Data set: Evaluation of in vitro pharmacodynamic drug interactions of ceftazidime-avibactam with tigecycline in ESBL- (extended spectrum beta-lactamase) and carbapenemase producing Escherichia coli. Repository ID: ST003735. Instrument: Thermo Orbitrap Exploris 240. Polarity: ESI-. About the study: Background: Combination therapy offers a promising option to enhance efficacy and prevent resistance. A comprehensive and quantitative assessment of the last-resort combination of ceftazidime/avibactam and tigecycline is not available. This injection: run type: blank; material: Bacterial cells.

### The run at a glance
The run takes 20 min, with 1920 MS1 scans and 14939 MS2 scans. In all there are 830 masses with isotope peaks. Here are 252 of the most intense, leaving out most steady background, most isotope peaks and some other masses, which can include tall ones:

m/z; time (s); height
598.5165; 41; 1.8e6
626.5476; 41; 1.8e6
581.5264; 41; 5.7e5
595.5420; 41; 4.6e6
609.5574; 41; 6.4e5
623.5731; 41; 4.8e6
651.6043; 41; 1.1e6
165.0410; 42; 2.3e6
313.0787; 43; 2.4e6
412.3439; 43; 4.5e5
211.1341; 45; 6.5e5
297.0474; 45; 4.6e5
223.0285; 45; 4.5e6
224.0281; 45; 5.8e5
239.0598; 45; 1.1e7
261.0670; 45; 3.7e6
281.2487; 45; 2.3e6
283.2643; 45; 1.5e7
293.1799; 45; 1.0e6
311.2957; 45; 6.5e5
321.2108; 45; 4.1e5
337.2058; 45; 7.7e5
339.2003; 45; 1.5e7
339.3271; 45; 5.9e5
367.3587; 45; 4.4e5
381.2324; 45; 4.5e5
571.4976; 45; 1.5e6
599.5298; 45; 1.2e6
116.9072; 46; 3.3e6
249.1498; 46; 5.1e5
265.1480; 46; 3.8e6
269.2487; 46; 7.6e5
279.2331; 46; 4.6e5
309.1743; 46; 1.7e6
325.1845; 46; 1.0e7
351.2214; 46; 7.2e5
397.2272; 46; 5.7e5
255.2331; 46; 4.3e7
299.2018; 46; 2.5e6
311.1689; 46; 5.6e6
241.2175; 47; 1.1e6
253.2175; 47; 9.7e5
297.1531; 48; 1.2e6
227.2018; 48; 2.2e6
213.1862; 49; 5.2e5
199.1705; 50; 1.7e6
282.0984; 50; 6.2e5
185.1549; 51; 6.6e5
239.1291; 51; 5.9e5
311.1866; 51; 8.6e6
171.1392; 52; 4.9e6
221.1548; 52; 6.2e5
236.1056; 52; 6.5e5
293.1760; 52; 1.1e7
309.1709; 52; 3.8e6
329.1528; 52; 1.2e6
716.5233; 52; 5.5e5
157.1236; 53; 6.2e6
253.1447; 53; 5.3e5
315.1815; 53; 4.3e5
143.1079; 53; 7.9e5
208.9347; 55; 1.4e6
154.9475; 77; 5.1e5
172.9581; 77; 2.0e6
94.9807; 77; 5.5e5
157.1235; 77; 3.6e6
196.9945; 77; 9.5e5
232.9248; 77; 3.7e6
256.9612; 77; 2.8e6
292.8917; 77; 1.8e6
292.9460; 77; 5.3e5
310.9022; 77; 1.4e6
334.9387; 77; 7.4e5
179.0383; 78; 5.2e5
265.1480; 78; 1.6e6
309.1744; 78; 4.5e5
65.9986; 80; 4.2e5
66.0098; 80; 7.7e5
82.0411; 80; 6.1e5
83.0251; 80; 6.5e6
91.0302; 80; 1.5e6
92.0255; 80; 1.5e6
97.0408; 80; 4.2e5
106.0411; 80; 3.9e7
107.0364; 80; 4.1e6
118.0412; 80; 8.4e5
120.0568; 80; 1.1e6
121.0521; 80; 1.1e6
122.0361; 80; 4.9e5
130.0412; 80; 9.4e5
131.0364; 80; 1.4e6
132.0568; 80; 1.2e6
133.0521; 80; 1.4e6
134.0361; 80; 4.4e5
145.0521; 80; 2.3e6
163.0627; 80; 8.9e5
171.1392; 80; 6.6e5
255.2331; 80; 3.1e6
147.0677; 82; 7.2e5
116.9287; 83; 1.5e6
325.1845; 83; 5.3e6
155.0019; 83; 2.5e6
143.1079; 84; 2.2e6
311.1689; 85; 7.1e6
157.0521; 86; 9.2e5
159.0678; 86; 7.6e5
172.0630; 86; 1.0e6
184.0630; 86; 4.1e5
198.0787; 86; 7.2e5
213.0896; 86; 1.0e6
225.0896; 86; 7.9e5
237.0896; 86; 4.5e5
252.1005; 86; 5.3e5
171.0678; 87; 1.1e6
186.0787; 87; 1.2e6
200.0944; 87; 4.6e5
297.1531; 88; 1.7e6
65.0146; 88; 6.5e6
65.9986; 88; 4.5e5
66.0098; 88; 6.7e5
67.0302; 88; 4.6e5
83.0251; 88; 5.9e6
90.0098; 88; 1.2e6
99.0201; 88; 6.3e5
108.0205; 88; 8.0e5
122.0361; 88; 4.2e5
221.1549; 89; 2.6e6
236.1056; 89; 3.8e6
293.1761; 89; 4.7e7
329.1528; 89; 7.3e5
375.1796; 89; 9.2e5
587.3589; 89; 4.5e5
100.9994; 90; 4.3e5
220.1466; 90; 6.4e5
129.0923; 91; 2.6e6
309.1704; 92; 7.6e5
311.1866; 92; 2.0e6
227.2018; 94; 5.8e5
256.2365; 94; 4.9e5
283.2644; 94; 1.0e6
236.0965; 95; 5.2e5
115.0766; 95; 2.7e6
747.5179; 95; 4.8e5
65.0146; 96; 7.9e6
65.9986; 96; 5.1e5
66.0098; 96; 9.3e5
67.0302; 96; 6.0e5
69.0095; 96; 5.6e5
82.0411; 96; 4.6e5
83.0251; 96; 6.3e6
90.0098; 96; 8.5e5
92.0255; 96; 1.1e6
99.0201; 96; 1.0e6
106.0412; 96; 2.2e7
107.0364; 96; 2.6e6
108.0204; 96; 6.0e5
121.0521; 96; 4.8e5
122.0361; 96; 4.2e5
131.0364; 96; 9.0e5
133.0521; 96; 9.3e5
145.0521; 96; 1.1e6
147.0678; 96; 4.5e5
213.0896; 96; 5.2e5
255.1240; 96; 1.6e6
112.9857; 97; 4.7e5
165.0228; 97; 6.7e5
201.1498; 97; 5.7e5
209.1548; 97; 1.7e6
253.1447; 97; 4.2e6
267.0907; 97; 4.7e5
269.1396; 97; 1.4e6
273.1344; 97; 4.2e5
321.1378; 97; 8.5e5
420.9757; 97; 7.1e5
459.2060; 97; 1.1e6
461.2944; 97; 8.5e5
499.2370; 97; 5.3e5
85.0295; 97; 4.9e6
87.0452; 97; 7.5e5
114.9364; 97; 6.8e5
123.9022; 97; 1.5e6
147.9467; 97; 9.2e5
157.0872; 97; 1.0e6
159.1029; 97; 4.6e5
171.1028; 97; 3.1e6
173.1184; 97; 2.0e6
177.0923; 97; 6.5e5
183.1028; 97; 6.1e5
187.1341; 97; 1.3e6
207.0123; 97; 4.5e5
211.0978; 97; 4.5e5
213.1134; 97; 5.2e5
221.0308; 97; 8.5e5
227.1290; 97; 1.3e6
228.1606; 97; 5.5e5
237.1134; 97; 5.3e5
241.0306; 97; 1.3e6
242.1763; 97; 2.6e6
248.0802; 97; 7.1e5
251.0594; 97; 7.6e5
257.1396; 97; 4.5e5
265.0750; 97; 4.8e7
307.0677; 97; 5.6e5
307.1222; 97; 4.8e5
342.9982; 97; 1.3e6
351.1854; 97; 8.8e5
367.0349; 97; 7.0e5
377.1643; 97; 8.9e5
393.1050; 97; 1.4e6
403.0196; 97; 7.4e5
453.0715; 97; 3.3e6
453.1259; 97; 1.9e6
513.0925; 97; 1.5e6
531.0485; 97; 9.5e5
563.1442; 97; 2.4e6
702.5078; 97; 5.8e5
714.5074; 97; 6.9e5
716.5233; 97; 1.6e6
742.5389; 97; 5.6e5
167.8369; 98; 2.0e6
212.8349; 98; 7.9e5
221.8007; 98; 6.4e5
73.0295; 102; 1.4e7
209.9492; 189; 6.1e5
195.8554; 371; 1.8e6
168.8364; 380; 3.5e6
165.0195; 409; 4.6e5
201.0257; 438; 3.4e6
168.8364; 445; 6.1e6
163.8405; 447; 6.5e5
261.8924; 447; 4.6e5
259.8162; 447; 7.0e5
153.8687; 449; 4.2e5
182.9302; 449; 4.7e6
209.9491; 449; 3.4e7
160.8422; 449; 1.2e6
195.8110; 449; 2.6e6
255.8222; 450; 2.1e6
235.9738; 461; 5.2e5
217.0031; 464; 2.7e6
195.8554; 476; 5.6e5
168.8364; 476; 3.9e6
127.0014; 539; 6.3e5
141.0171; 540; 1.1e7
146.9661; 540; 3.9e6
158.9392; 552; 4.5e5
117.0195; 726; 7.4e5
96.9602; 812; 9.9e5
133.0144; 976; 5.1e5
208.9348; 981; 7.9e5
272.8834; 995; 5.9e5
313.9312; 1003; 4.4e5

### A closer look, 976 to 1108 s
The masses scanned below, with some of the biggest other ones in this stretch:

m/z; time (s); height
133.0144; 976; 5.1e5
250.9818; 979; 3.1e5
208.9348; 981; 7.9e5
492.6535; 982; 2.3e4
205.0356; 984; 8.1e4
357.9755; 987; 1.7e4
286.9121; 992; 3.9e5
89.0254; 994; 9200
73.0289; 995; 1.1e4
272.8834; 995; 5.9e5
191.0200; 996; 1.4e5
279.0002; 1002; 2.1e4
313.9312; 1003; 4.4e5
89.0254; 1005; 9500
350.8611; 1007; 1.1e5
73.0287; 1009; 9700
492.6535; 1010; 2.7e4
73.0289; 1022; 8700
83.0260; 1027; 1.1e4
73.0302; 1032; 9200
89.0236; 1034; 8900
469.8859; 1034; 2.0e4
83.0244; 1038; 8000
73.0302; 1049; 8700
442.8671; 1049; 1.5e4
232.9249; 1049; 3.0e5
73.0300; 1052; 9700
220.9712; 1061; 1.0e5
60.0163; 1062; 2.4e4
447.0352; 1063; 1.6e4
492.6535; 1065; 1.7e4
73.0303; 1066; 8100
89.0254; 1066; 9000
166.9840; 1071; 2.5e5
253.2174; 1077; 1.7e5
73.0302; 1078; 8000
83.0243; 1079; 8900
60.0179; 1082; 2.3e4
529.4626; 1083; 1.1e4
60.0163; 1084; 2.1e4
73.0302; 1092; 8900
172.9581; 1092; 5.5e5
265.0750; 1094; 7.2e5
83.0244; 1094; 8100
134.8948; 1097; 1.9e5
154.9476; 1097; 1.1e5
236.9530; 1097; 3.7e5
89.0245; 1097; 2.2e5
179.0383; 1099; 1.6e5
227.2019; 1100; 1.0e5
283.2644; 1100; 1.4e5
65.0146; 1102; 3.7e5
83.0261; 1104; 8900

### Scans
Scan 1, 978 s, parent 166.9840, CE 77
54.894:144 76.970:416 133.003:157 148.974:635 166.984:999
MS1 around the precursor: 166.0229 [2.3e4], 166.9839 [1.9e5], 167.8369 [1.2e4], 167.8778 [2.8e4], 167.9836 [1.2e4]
Ion formula probably C4H7O3S2-.
Annotated peaks:
  m/z 166.984 C4H7O3S2- (precursor)
  m/z 148.974 C4H5O2S2- (H2O lost)
  m/z 76.970 CHO2S- (C3H6OS lost)
Possible structures for C4H8O3S2 [M-H]- (probability):
  2,3-bis(sulfanyl)oxolane-2,4-diol, OC1COC(O)(S)C1S 0.07
  CSS(=O)(=O)C=CCO (in silico) 0.05
  none of these 0.88

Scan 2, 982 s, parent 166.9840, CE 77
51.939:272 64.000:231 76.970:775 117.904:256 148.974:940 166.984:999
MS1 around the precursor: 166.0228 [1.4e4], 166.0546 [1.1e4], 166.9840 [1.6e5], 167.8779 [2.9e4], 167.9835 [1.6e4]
Ion formula probably C4H7O3S2-.
Annotated peaks:
  m/z 166.984 C4H7O3S2- (precursor)
  m/z 148.974 C4H5O2S2- (H2O lost)
  m/z 76.970 CHO2S- (C3H6OS lost)

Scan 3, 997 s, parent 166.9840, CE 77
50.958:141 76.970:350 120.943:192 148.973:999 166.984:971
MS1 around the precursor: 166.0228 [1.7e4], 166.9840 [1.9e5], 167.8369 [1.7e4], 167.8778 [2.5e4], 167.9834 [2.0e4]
Likely inorganic or metal-containing ion.

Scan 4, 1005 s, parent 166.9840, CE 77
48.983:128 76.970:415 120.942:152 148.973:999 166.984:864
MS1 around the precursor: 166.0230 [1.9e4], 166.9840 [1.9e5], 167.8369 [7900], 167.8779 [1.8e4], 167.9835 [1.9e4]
Likely inorganic or metal-containing ion.

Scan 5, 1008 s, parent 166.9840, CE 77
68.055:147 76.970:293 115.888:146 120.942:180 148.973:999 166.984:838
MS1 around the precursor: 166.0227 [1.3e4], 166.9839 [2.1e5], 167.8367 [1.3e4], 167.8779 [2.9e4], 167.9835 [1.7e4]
Ion formula probably C4H7O3S2-.
Annotated peaks:
  m/z 166.984 C4H7O3S2- (precursor)
  m/z 148.973 C4H5O2S2- (H2O lost)
  m/z 120.942 C2HO2S2- (C2H6O lost)
  m/z 76.970 CHO2S- (C3H6OS lost)
Possible structures for C4H8O3S2 [M-H]- (probability):
  2,3-bis(sulfanyl)oxolane-2,4-diol, OC1COC(O)(S)C1S 0.07
  CSS(=O)(=O)C=CCO (in silico) 0.05
  none of these 0.88

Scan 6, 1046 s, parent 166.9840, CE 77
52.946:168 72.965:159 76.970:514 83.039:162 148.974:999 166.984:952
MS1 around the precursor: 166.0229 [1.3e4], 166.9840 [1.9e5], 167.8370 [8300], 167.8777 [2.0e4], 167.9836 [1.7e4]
Composition C4H7O3S2-; not identified further.
Annotated peaks:
  m/z 166.984 C4H7O3S2- (precursor)
  m/z 148.974 C4H5O2S2- (H2O lost)
  m/z 76.970 CHO2S- (C3H6OS lost)
Possible structures for C4H8O3S2 [M-H]- (probability):
  2,3-bis(sulfanyl)oxolane-2,4-diol, OC1COC(O)(S)C1S 0.05
  CSS(=O)(=O)C=CCO (in silico) 0.05
  none of these 0.90

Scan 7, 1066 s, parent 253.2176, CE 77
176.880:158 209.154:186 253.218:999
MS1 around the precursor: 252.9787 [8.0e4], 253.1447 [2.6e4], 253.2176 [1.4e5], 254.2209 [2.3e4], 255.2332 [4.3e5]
Composition C16H29O2-; not identified further. A better scan would help confirm this.
Annotated peaks:
  m/z 253.218 C16H29O2- (precursor)
  m/z 209.154 C13H21O2- (C3H8 lost)

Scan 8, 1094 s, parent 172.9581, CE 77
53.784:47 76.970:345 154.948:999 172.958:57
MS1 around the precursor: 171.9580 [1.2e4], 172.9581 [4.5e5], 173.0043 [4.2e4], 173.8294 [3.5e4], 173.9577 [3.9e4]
Ion formula probably C2H5O5S2-. A better scan would help confirm this.
Annotated peaks:
  m/z 172.958 C2H5O5S2- (precursor)
  m/z 154.948 C2H3O4S2- (H2O lost)
  m/z 76.970 CHO2S- (CH4O3S lost)

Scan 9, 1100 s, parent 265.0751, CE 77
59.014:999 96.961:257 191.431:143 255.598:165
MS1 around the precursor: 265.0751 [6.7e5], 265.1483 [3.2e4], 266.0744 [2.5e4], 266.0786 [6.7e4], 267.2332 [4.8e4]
Composition C10H17O6S-; not identified further. A better scan would help confirm this.
Annotated peaks:
  m/z 96.961 HO4S- (C10H16O2 lost)
  m/z 59.014 C2H3O2-

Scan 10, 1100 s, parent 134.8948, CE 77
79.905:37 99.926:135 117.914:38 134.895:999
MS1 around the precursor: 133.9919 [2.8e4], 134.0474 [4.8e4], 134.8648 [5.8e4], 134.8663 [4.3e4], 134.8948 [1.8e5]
Likely inorganic or metal-containing ion. A better scan would help confirm this.

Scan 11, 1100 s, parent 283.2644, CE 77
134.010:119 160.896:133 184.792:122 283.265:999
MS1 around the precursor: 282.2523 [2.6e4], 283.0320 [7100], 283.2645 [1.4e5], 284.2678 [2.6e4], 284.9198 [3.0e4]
Composition C18H35O2-; not identified further. A better scan would help confirm this.

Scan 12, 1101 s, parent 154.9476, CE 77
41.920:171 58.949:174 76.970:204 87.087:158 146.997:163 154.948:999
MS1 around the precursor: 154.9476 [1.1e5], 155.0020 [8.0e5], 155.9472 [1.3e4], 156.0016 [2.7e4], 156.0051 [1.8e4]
Ion formula probably C2H3O4S2-. The spectrum may be mixed.

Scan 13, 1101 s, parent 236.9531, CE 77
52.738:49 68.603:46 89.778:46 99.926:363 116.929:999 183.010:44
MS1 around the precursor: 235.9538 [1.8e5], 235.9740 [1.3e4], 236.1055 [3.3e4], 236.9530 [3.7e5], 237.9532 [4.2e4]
Likely inorganic or metal-containing ion. A better scan would help confirm this.

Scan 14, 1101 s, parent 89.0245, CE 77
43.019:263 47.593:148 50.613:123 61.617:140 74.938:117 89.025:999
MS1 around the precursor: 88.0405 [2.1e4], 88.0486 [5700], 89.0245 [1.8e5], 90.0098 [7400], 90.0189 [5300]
Composition C3H5O3-; not identified further. A better scan would help confirm this.

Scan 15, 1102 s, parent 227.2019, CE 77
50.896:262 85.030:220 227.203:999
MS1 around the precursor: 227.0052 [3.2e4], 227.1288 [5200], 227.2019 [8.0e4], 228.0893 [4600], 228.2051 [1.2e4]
Composition C14H27O2-; not identified further. A better scan would help confirm this.

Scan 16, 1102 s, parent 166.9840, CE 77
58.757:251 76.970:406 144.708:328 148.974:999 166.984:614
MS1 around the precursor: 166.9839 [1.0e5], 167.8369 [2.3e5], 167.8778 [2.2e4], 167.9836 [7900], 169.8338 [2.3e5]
Likely inorganic or metal-containing ion.

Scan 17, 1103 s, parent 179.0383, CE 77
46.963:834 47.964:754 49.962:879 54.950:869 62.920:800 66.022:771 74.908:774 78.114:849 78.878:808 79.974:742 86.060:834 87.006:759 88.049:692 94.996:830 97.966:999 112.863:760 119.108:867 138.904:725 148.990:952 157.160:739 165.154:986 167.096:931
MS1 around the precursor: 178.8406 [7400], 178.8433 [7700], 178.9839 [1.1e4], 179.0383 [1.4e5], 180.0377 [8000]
Ion formula probably C6H11O4S-. A better scan would help confirm this. Much of the strong signal is not assigned to this ion.

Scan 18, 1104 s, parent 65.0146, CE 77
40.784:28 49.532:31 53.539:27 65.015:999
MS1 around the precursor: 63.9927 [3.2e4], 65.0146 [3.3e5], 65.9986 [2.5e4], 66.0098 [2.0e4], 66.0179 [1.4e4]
Composition C3HN2-; not identified further. A better scan would help confirm this.

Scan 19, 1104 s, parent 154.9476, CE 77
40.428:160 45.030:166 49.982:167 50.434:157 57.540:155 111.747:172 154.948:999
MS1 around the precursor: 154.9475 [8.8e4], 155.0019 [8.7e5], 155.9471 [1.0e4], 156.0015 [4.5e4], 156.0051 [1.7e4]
Ion formula probably C2H3O4S2-. A better scan would help confirm this. The spectrum may be mixed.

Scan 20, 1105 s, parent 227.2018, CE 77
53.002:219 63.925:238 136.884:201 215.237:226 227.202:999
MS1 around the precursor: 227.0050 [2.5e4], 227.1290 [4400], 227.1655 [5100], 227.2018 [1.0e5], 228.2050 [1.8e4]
Ion formula probably C14H27O2-. A better scan would help confirm this.

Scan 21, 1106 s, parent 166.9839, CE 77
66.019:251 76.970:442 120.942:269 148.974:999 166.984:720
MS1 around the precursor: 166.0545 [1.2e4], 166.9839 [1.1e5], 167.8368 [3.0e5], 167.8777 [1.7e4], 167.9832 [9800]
Likely inorganic or metal-containing ion.

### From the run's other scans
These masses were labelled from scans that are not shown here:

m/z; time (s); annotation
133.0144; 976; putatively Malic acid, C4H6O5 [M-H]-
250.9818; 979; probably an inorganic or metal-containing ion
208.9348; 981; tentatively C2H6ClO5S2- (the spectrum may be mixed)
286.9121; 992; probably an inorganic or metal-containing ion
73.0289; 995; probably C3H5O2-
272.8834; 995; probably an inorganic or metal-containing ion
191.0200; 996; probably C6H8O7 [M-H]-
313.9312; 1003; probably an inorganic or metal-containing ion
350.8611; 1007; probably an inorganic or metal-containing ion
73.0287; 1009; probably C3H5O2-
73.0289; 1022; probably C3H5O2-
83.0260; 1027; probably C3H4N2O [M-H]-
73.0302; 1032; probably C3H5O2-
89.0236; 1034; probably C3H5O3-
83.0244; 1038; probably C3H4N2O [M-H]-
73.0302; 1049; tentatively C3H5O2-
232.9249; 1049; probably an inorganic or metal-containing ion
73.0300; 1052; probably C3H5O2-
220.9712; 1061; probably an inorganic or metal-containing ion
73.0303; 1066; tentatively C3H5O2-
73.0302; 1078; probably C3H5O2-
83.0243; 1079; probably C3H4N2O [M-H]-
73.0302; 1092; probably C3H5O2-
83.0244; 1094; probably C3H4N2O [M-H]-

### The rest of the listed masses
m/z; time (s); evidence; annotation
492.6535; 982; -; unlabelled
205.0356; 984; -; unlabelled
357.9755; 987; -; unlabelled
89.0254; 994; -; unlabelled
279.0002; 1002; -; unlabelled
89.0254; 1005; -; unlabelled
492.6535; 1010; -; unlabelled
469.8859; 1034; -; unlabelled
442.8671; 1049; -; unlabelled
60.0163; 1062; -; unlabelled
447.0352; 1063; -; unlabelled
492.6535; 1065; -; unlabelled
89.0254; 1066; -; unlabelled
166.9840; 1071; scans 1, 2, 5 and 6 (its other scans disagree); tentatively C4H7O3S2-
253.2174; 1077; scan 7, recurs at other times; probably C16H29O2- (perhaps background, or a peak's tail)
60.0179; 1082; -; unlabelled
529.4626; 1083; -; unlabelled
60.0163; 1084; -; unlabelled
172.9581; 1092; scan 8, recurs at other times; tentatively C2H5O5S2- (perhaps background, or a peak's tail)
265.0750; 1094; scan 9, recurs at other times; probably C10H17O6S- (perhaps background, or a peak's tail)
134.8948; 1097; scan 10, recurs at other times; probably an inorganic or metal-containing ion (perhaps background, or a peak's tail)
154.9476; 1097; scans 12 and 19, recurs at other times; tentatively C2H3O4S2- (the spectrum may be mixed) (perhaps background, or a peak's tail)
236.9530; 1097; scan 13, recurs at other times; probably an inorganic or metal-containing ion (perhaps background, or a peak's tail)
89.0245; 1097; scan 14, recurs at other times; probably C3H5O3- (perhaps background, or a peak's tail)
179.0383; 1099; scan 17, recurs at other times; tentatively C6H11O4S- (the spectrum may be mixed) (perhaps background, or a peak's tail)
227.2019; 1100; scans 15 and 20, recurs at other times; probably C14H27O2- (perhaps background, or a peak's tail)
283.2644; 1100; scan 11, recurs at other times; probably C18H35O2- (perhaps background, or a peak's tail)
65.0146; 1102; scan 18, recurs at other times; probably C3HN2- (perhaps background, or a peak's tail)
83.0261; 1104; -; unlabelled